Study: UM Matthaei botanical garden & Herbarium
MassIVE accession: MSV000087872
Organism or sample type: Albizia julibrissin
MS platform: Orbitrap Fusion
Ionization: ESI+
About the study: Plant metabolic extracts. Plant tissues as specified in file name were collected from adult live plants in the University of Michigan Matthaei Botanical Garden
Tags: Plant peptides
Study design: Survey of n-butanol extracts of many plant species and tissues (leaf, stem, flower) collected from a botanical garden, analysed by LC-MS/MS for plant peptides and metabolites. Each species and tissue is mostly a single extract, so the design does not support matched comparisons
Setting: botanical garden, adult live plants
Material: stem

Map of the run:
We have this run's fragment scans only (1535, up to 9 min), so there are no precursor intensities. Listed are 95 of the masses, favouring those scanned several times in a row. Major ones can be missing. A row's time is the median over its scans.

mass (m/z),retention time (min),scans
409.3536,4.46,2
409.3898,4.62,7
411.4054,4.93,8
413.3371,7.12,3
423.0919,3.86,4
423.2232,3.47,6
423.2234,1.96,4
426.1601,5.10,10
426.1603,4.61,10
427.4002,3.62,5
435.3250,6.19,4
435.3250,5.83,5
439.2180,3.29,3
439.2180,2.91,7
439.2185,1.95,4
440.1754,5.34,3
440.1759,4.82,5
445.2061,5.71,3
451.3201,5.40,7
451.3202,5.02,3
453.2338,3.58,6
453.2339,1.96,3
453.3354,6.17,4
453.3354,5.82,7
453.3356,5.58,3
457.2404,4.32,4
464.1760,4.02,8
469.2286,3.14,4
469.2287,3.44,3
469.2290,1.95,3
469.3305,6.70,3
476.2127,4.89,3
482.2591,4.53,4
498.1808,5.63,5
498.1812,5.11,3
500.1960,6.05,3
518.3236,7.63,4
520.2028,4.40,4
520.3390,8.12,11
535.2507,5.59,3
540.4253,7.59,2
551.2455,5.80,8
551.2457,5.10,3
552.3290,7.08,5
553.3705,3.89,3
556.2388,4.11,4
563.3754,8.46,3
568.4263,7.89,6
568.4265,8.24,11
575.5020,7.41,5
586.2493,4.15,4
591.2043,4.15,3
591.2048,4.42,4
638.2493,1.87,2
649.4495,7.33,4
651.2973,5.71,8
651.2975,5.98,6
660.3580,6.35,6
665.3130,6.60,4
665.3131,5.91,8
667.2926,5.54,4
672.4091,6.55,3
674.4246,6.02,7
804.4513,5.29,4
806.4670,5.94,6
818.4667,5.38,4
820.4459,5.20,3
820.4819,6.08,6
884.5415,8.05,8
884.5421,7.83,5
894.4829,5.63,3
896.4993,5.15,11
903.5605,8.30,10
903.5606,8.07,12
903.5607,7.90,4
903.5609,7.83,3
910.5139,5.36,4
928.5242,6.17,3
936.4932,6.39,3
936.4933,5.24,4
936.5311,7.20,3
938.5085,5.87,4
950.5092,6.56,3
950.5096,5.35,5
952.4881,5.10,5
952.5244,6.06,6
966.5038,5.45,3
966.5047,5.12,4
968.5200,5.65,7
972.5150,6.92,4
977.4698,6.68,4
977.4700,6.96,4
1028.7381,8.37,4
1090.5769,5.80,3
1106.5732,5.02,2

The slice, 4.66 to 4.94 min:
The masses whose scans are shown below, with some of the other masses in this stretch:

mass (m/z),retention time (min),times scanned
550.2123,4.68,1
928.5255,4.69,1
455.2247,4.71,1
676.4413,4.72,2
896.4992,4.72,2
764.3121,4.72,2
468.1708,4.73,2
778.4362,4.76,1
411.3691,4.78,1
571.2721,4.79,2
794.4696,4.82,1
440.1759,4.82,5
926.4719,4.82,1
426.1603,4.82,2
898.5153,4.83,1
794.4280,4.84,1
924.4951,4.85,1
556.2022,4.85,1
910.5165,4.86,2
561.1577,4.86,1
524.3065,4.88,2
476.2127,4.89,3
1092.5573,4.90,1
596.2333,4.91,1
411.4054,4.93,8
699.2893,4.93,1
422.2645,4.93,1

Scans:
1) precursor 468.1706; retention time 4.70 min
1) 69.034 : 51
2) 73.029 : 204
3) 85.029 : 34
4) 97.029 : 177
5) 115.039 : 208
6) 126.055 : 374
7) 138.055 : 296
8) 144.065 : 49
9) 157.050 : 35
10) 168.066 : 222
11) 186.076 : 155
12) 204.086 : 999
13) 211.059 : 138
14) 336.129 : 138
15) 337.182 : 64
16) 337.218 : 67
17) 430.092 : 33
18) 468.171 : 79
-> The ion is C18H30NO13+. Class: Organooxygen compounds.
Peak formulas, by exact mass:
  468.171 C18H30NO13+ (precursor)
  336.129 C13H22NO9+
  211.059 C10H11O5+
  204.086 C8H14NO5+
  186.076 C8H12NO4+
  168.066 C8H10NO3+
  144.065 C6H10NO3+
  138.055 C7H8NO2+
  126.055 C6H8NO2+
  115.039 C5H7O3+
  97.029 C5H5O2+
  73.029 C3H5O2+
  69.034 C4H5O+

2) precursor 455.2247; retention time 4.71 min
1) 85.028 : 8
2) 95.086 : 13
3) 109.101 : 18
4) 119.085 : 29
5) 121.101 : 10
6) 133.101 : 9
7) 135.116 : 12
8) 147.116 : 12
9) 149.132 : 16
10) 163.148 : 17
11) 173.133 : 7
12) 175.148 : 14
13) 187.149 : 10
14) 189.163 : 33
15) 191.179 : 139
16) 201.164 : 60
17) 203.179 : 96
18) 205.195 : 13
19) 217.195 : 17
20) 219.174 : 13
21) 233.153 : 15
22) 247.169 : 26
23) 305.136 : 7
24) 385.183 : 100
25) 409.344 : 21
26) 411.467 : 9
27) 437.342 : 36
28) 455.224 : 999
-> Ion formula probably C21H36NaO9+. This scan alone may not settle the call.
Peak formulas, by exact mass:
  455.224 C21H36NaO9+ (precursor)
  385.183 C17H30NaO8+ loss of C4H6O
  305.136 C15H22NaO5+
  247.169 C16H23O2+
  233.153 C15H21O2+
  219.174 C15H23O+
  217.195 C16H25+
  205.195 C15H25+
  203.179 C15H23+
  201.164 C15H21+
  191.179 C14H23+
  189.163 C14H21+
  187.149 C14H19+
  175.148 C13H19+
  173.133 C13H17+
  163.148 C12H19+
  149.132 C11H17+
  147.116 C11H15+
  135.116 C10H15+
  133.101 C10H13+
  121.101 C9H13+
  119.085 C9H11+
  109.101 C8H13+
  95.086 C7H11+
  85.028 C4H5O2+

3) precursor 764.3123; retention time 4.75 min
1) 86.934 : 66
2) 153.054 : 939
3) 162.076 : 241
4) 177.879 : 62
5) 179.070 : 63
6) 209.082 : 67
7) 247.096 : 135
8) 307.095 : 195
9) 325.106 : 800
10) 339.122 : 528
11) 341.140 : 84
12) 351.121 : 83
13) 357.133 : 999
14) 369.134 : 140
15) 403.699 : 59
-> The ion is C37H50NO16+. Class: 2-arylbenzofuran flavonoids.
Peak formulas, by exact mass:
  369.134 C21H21O6+
  357.133 C20H21O6+
  351.121 C21H19O5+
  341.140 C20H21O5+
  339.122 C20H19O5+
  325.106 C19H17O5+
  307.095 C19H15O4+
  247.096 C14H15O4+
  209.082 C11H13O4+
  179.070 C10H11O3+
  162.076 C6H12NO4+
  153.054 C8H9O3+

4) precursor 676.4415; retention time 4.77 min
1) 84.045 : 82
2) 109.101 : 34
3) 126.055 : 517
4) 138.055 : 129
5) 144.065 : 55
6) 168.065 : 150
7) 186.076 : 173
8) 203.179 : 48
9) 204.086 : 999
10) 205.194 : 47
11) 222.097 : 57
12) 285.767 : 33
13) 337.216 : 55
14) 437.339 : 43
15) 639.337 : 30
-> C38H61NO9, [M+H]+: 3-[(2-Acetamido-2-deoxyhexopyranosyl)oxy]-16-hydroxyolean-12-en-28-oic acid or an isomer (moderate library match). CC(O)=NC1C(OC2CCC3(C)C(CCC4(C)C3CC=C3C5CC(C)(C)CCC5(C(=O)O)C(O)CC34C)C2(C)C)OC(CO)C(O)C1O. Belongs to Lipids and lipid-like molecules > Prenol lipids.
Peak formulas, by exact mass:
  437.339 C30H45O2+
  222.097 C8H16NO6+
  205.194 C15H25+
  204.086 C8H14NO5+
  186.076 C8H12NO4+
  168.065 C8H10NO3+
  144.065 C6H10NO3+
  138.055 C7H8NO2+
  126.055 C6H8NO2+

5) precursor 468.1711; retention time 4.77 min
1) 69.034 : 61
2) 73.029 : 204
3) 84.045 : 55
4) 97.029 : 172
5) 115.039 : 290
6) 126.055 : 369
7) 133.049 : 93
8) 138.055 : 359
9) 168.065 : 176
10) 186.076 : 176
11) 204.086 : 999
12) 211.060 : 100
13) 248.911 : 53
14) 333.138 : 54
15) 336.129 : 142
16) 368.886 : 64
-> The ion is C18H30NO13+. Class: Organooxygen compounds.
Possible structures for C18H31NO14 [M+H-H2O]+ (probability):
  CC(=O)NC1C(O)OC(COC2OCC(O)C(O)C2OC2OCC(O)C(O)C2O)C(O)C1O: 0.27
  CC(=O)NC1C(O)OC(COC2OCC(OC3OCC(O)C(O)C3O)C(O)C2O)C(O)C1O (in silico): 0.03
  other: 0.70
Peak formulas, by exact mass:
  336.129 C13H22NO9+
  333.138 C11H25O11+
  211.060 C10H11O5+
  204.086 C8H14NO5+
  186.076 C8H12NO4+
  168.065 C8H10NO3+
  138.055 C7H8NO2+
  133.049 C5H9O4+
  126.055 C6H8NO2+
  115.039 C5H7O3+
  97.029 C5H5O2+
  84.045 C4H6NO+
  73.029 C3H5O2+
  69.034 C4H5O+

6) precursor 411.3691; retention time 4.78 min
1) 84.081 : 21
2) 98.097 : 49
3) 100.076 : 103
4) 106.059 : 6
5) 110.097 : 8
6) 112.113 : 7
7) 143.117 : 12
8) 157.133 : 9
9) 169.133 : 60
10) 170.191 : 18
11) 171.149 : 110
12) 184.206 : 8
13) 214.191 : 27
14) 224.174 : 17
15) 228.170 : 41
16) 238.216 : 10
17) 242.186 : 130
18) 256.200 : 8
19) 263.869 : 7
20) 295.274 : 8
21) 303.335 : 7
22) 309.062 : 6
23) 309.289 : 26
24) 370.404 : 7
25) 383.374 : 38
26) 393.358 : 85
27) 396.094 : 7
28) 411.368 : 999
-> Ion formula probably C23H47N4O2+.
Peak formulas, by exact mass:
  411.368 C23H47N4O2+ (precursor)
  393.358 C23H45N4O+ loss of H2O
  383.374 C22H47N4O+ loss of CO
  309.289 C19H37N2O+
  295.274 C18H35N2O+
  242.186 C12H24N3O2+
  238.216 C15H28NO+
  228.170 C11H22N3O2+
  214.191 C11H24N3O+
  184.206 C12H26N+
  171.149 C9H19N2O+
  170.191 C11H24N+
  169.133 C9H17N2O+
  157.133 C8H17N2O+
  143.117 C7H15N2O+
  112.113 C7H14N+
  100.076 C5H10NO+
  98.097 C6H12N+
  84.081 C5H10N+

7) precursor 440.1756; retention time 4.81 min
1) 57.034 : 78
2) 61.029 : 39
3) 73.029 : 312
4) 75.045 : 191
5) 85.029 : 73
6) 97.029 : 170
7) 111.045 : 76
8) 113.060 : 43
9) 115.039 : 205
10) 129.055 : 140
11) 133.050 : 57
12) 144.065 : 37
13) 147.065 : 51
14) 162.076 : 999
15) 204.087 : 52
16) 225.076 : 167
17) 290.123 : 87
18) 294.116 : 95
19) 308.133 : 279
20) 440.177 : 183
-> The ion is C17H30NO12+. Class: Organooxygen compounds.
Peak formulas, by exact mass:
  440.177 C17H30NO12+ (precursor)
  308.133 C12H22NO8+
  290.123 C12H20NO7+
  225.076 C11H13O5+
  204.087 C8H14NO5+
  162.076 C6H12NO4+
  147.065 C6H11O4+
  133.050 C5H9O4+
  129.055 C6H9O3+
  115.039 C5H7O3+
  113.060 C6H9O2+
  111.045 C6H7O2+
  97.029 C5H5O2+
  85.029 C4H5O2+
  75.045 C3H7O2+
  73.029 C3H5O2+
  57.034 C3H5O+

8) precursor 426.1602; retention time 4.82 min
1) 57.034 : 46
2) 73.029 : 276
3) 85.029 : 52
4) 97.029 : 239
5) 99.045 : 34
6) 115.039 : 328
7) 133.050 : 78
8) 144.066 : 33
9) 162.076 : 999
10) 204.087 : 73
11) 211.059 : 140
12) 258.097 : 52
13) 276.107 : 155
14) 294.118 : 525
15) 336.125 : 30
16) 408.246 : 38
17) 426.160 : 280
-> The ion is C16H28NO12+.
Peak formulas, by exact mass:
  426.160 C16H28NO12+ (precursor)
  294.118 C11H20NO8+
  276.107 C11H18NO7+
  258.097 C11H16NO6+
  211.059 C10H11O5+
  204.087 C8H14NO5+
  162.076 C6H12NO4+
  133.050 C5H9O4+
  115.039 C5H7O3+
  97.029 C5H5O2+
  85.029 C4H5O2+
  73.029 C3H5O2+
  57.034 C3H5O+

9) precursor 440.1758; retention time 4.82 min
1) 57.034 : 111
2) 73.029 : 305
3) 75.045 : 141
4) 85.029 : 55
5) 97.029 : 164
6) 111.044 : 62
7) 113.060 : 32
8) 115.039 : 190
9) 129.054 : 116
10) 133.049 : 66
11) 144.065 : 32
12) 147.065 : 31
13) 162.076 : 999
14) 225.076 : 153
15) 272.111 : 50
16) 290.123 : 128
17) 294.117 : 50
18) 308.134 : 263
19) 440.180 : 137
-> The ion is C17H30NO12+. Class: Organooxygen compounds.
Peak formulas, by exact mass:
  440.180 C17H30NO12+ (precursor)
  308.134 C12H22NO8+
  294.117 C11H20NO8+
  290.123 C12H20NO7+
  272.111 C12H18NO6+
  225.076 C11H13O5+
  162.076 C6H12NO4+
  133.049 C5H9O4+
  129.054 C6H9O3+
  115.039 C5H7O3+
  111.044 C6H7O2+
  97.029 C5H5O2+
  85.029 C4H5O2+
  75.045 C3H7O2+
  73.029 C3H5O2+
  57.034 C3H5O+

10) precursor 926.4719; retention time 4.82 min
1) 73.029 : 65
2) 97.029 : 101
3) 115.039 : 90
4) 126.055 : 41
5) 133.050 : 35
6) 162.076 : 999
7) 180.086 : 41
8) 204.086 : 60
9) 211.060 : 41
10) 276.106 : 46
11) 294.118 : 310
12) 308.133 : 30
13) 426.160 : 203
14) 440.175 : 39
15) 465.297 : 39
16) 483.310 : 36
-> Ion formula probably C44H73NNaO18+. Another ion of the same compound would help confirm this.
Peak formulas, by exact mass:
  426.160 C16H28NO12+
  294.118 C11H20NO8+
  211.060 C10H11O5+
  204.086 C8H14NO5+
  180.086 C6H14NO5+
  162.076 C6H12NO4+
  126.055 C6H8NO2+
  115.039 C5H7O3+
  97.029 C5H5O2+
  73.029 C3H5O2+

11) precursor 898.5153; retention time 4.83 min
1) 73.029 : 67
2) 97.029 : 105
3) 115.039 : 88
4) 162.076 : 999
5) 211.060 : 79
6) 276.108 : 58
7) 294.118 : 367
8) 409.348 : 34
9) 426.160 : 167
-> Ion formula probably C46H76NO16+.
Peak formulas, by exact mass:
  426.160 C16H28NO12+
  294.118 C11H20NO8+
  276.108 C11H18NO7+
  211.060 C10H11O5+
  162.076 C6H12NO4+
  115.039 C5H7O3+
  97.029 C5H5O2+
  73.029 C3H5O2+

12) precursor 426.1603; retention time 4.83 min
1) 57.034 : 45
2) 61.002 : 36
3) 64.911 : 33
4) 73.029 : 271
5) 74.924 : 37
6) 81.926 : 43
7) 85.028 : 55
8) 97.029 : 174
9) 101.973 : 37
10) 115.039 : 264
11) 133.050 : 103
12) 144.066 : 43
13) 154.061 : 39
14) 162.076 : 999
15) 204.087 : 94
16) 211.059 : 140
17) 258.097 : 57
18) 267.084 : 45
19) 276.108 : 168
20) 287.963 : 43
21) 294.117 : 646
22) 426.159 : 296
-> The ion is C16H28NO12+.
Peak formulas, by exact mass:
  426.159 C16H28NO12+ (precursor)
  294.117 C11H20NO8+
  276.108 C11H18NO7+
  258.097 C11H16NO6+
  211.059 C10H11O5+
  204.087 C8H14NO5+
  162.076 C6H12NO4+
  144.066 C6H10NO3+
  133.050 C5H9O4+
  115.039 C5H7O3+
  97.029 C5H5O2+
  85.028 C4H5O2+
  73.029 C3H5O2+
  57.034 C3H5O+

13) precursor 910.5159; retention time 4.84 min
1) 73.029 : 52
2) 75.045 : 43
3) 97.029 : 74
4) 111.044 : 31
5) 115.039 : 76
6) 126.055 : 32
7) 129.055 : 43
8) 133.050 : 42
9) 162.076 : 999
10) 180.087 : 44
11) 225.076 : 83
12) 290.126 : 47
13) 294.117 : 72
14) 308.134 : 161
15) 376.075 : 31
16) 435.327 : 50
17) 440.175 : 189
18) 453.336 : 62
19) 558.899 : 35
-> Ion formula probably C47H76NO16+.
Peak formulas, by exact mass:
  453.336 C30H45O3+
  440.175 C17H30NO12+
  435.327 C30H43O2+
  308.134 C12H22NO8+
  294.117 C11H20NO8+
  225.076 C11H13O5+
  180.087 C6H14NO5+
  162.076 C6H12NO4+
  133.050 C5H9O4+
  129.055 C6H9O3+
  115.039 C5H7O3+
  97.029 C5H5O2+
  75.045 C3H7O2+
  73.029 C3H5O2+

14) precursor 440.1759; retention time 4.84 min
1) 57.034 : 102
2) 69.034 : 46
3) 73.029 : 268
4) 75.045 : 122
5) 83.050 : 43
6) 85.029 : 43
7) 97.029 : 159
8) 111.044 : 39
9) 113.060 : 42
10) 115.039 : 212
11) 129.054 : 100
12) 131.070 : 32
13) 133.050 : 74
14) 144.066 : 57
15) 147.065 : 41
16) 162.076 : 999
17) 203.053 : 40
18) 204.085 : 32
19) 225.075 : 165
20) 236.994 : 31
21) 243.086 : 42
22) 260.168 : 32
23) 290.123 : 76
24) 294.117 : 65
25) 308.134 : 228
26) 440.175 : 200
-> The ion is C17H30NO12+. Class: Organooxygen compounds.
Peak formulas, by exact mass:
  440.175 C17H30NO12+ (precursor)
  308.134 C12H22NO8+
  294.117 C11H20NO8+
  290.123 C12H20NO7+
  243.086 C11H15O6+
  225.075 C11H13O5+
  162.076 C6H12NO4+
  147.065 C6H11O4+
  144.066 C6H10NO3+
  133.050 C5H9O4+
  129.054 C6H9O3+
  115.039 C5H7O3+
  113.060 C6H9O2+
  97.029 C5H5O2+
  85.029 C4H5O2+
  83.050 C5H7O+
  75.045 C3H7O2+
  73.029 C3H5O2+
  69.034 C4H5O+
  57.034 C3H5O+

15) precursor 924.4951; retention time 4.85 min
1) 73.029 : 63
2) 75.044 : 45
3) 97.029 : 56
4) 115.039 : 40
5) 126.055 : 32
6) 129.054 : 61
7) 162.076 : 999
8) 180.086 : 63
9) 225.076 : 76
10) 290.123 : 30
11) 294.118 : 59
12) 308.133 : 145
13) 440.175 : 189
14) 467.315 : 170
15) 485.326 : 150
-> Ion formula probably C47H74NO17+. Another ion of the same compound would help confirm this.
Peak formulas, by exact mass:
  485.326 C30H45O5+
  467.315 C30H43O4+
  440.175 C17H30NO12+
  308.133 C12H22NO8+
  294.118 C11H20NO8+
  225.076 C11H13O5+
  180.086 C6H14NO5+
  162.076 C6H12NO4+
  129.054 C6H9O3+
  97.029 C5H5O2+
  75.044 C3H7O2+
  73.029 C3H5O2+

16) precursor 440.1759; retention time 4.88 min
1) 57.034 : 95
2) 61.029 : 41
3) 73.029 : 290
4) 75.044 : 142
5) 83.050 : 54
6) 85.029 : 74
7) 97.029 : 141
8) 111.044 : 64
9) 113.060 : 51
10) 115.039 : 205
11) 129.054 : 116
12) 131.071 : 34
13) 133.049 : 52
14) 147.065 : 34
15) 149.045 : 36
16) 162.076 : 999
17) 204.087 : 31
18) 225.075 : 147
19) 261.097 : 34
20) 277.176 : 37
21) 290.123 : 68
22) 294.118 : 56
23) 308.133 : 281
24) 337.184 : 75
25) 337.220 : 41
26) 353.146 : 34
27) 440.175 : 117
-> The ion is C17H30NO12+. Class: Organooxygen compounds.
Peak formulas, by exact mass:
  440.175 C17H30NO12+ (precursor)
  337.184 C15H29O8+
  308.133 C12H22NO8+
  294.118 C11H20NO8+
  290.123 C12H20NO7+
  225.075 C11H13O5+
  162.076 C6H12NO4+
  133.049 C5H9O4+
  129.054 C6H9O3+
  115.039 C5H7O3+
  113.060 C6H9O2+
  111.044 C6H7O2+
  97.029 C5H5O2+
  85.029 C4H5O2+
  83.050 C5H7O+
  75.044 C3H7O2+
  73.029 C3H5O2+
  61.029 C2H5O2+
  57.034 C3H5O+

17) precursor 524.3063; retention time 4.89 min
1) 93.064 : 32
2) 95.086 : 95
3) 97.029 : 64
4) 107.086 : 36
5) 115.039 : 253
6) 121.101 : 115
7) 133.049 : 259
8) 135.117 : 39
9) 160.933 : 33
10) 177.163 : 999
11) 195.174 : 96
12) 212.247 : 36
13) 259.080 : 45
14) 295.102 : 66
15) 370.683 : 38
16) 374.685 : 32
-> [M+NH4]+ of C24H42O11; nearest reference CC(O)C=CC1C(C)CC(OC2OC(COC3OCC(O)(CO)C3O)C(O)C(O)C2O)CC1(C)C, or a close isomer. Compound class: Lipids and lipid-like molecules > Prenol lipids.
Peak formulas, by exact mass:
  295.102 C11H19O9+
  259.080 C11H15O7+
  195.174 C13H23O+
  177.163 C13H21+
  135.117 C10H15+
  133.049 C5H9O4+
  121.101 C9H13+
  115.039 C5H7O3+
  97.029 C5H5O2+

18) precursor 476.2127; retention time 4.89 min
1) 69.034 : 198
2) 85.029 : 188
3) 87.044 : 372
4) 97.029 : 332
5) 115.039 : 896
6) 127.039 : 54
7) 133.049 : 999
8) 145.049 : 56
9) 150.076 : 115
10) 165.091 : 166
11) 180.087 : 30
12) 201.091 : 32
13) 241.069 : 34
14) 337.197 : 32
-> Level 3: related to the [M+NH4]+ ion of a known compound, CC(C)=CCc1cc(OC2OC(COC3OCC(O)(CO)C3O)C(O)C(O)C2O)ccc1O, with -CH2 (-14.0157 Da). (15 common, 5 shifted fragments) Formula C21H30O11, [M+NH4]+. Likely change: one CH2 fewer (demethylated form or lower homolog). The link is tentative.
Peak formulas, by exact mass:
  180.087 C6H14NO5+
  165.091 C10H13O2+
  150.076 C5H12NO4+
  145.049 C6H9O4+
  133.049 C5H9O4+
  127.039 C6H7O3+
  115.039 C5H7O3+
  97.029 C5H5O2+
  87.044 C4H7O2+
  85.029 C4H5O2+
  69.034 C4H5O+

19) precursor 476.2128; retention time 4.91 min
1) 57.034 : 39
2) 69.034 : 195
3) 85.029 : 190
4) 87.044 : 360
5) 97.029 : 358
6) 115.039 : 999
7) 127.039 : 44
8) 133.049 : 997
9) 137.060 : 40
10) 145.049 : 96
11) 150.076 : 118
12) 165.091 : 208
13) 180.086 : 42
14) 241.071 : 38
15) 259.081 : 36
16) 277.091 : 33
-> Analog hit: a known compound | CC(C)=CCc1cc(OC2OC(COC3OCC(O)(CO)C3O)C(O)C(O)C2O)ccc1O | [M+NH4]+ | delta -14.0157 | -CH2. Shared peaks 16, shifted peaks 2. Likely C21H30O11, observed as [M+NH4]+. Probably one CH2 fewer (demethylated form or lower homolog); the site is not known. Treat the relationship as a lead only.
Peak formulas, by exact mass:
  277.091 C11H17O8+
  259.081 C11H15O7+
  241.071 C11H13O6+
  180.086 C6H14NO5+
  165.091 C10H13O2+
  150.076 C5H12NO4+
  145.049 C6H9O4+
  133.049 C5H9O4+
  127.039 C6H7O3+
  115.039 C5H7O3+
  97.029 C5H5O2+
  87.044 C4H7O2+
  85.029 C4H5O2+
  69.034 C4H5O+
  57.034 C3H5O+

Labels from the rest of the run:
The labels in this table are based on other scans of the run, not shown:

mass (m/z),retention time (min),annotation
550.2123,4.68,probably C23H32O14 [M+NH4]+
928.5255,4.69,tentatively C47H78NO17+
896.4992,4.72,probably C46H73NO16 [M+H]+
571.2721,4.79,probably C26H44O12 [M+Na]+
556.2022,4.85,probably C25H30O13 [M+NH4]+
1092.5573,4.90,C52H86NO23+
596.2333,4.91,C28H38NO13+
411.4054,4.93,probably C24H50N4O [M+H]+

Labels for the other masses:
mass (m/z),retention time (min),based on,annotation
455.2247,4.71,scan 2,tentatively C21H36NaO9+
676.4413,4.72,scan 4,"tentatively 3-[(2-Acetamido-2-deoxyhexopyranosyl)oxy]-16-hydroxyolean-12-en-28-oic acid or an isomer, C38H61NO9 [M+H]+"
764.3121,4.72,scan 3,C37H50NO16+
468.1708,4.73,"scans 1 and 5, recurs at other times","C18H30NO13+ (perhaps background, or a peak's tail)"
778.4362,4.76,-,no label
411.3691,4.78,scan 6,tentatively C23H47N4O2+
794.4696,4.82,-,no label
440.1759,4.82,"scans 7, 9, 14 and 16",C17H30NO12+
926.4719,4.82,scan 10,tentatively C44H73NNaO18+
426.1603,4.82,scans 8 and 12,C16H28NO12+
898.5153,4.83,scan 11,tentatively C46H76NO16+
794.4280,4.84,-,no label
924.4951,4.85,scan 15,tentatively C47H74NO17+
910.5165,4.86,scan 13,tentatively C47H76NO16+
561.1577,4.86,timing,probably [M+Na]+ of the molecule that gives 556.2022 (C25H30O13)
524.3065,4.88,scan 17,"tentatively CC(O)C=CC1C(C)CC(OC2OC(COC3OCC(O)(CO)C3O)C(O)C(O)C2O)CC1(C)C or an isomer, C24H42O11 [M+NH4]+"
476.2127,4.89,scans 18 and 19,probably C21H30O11 [M+NH4]+
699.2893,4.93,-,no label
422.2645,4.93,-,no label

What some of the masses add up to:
- At 4.85 min, 2 masses probably come from one molecule, C25H30O13: 556.2022 [M+NH4]+ and 561.1577 [M+Na]+.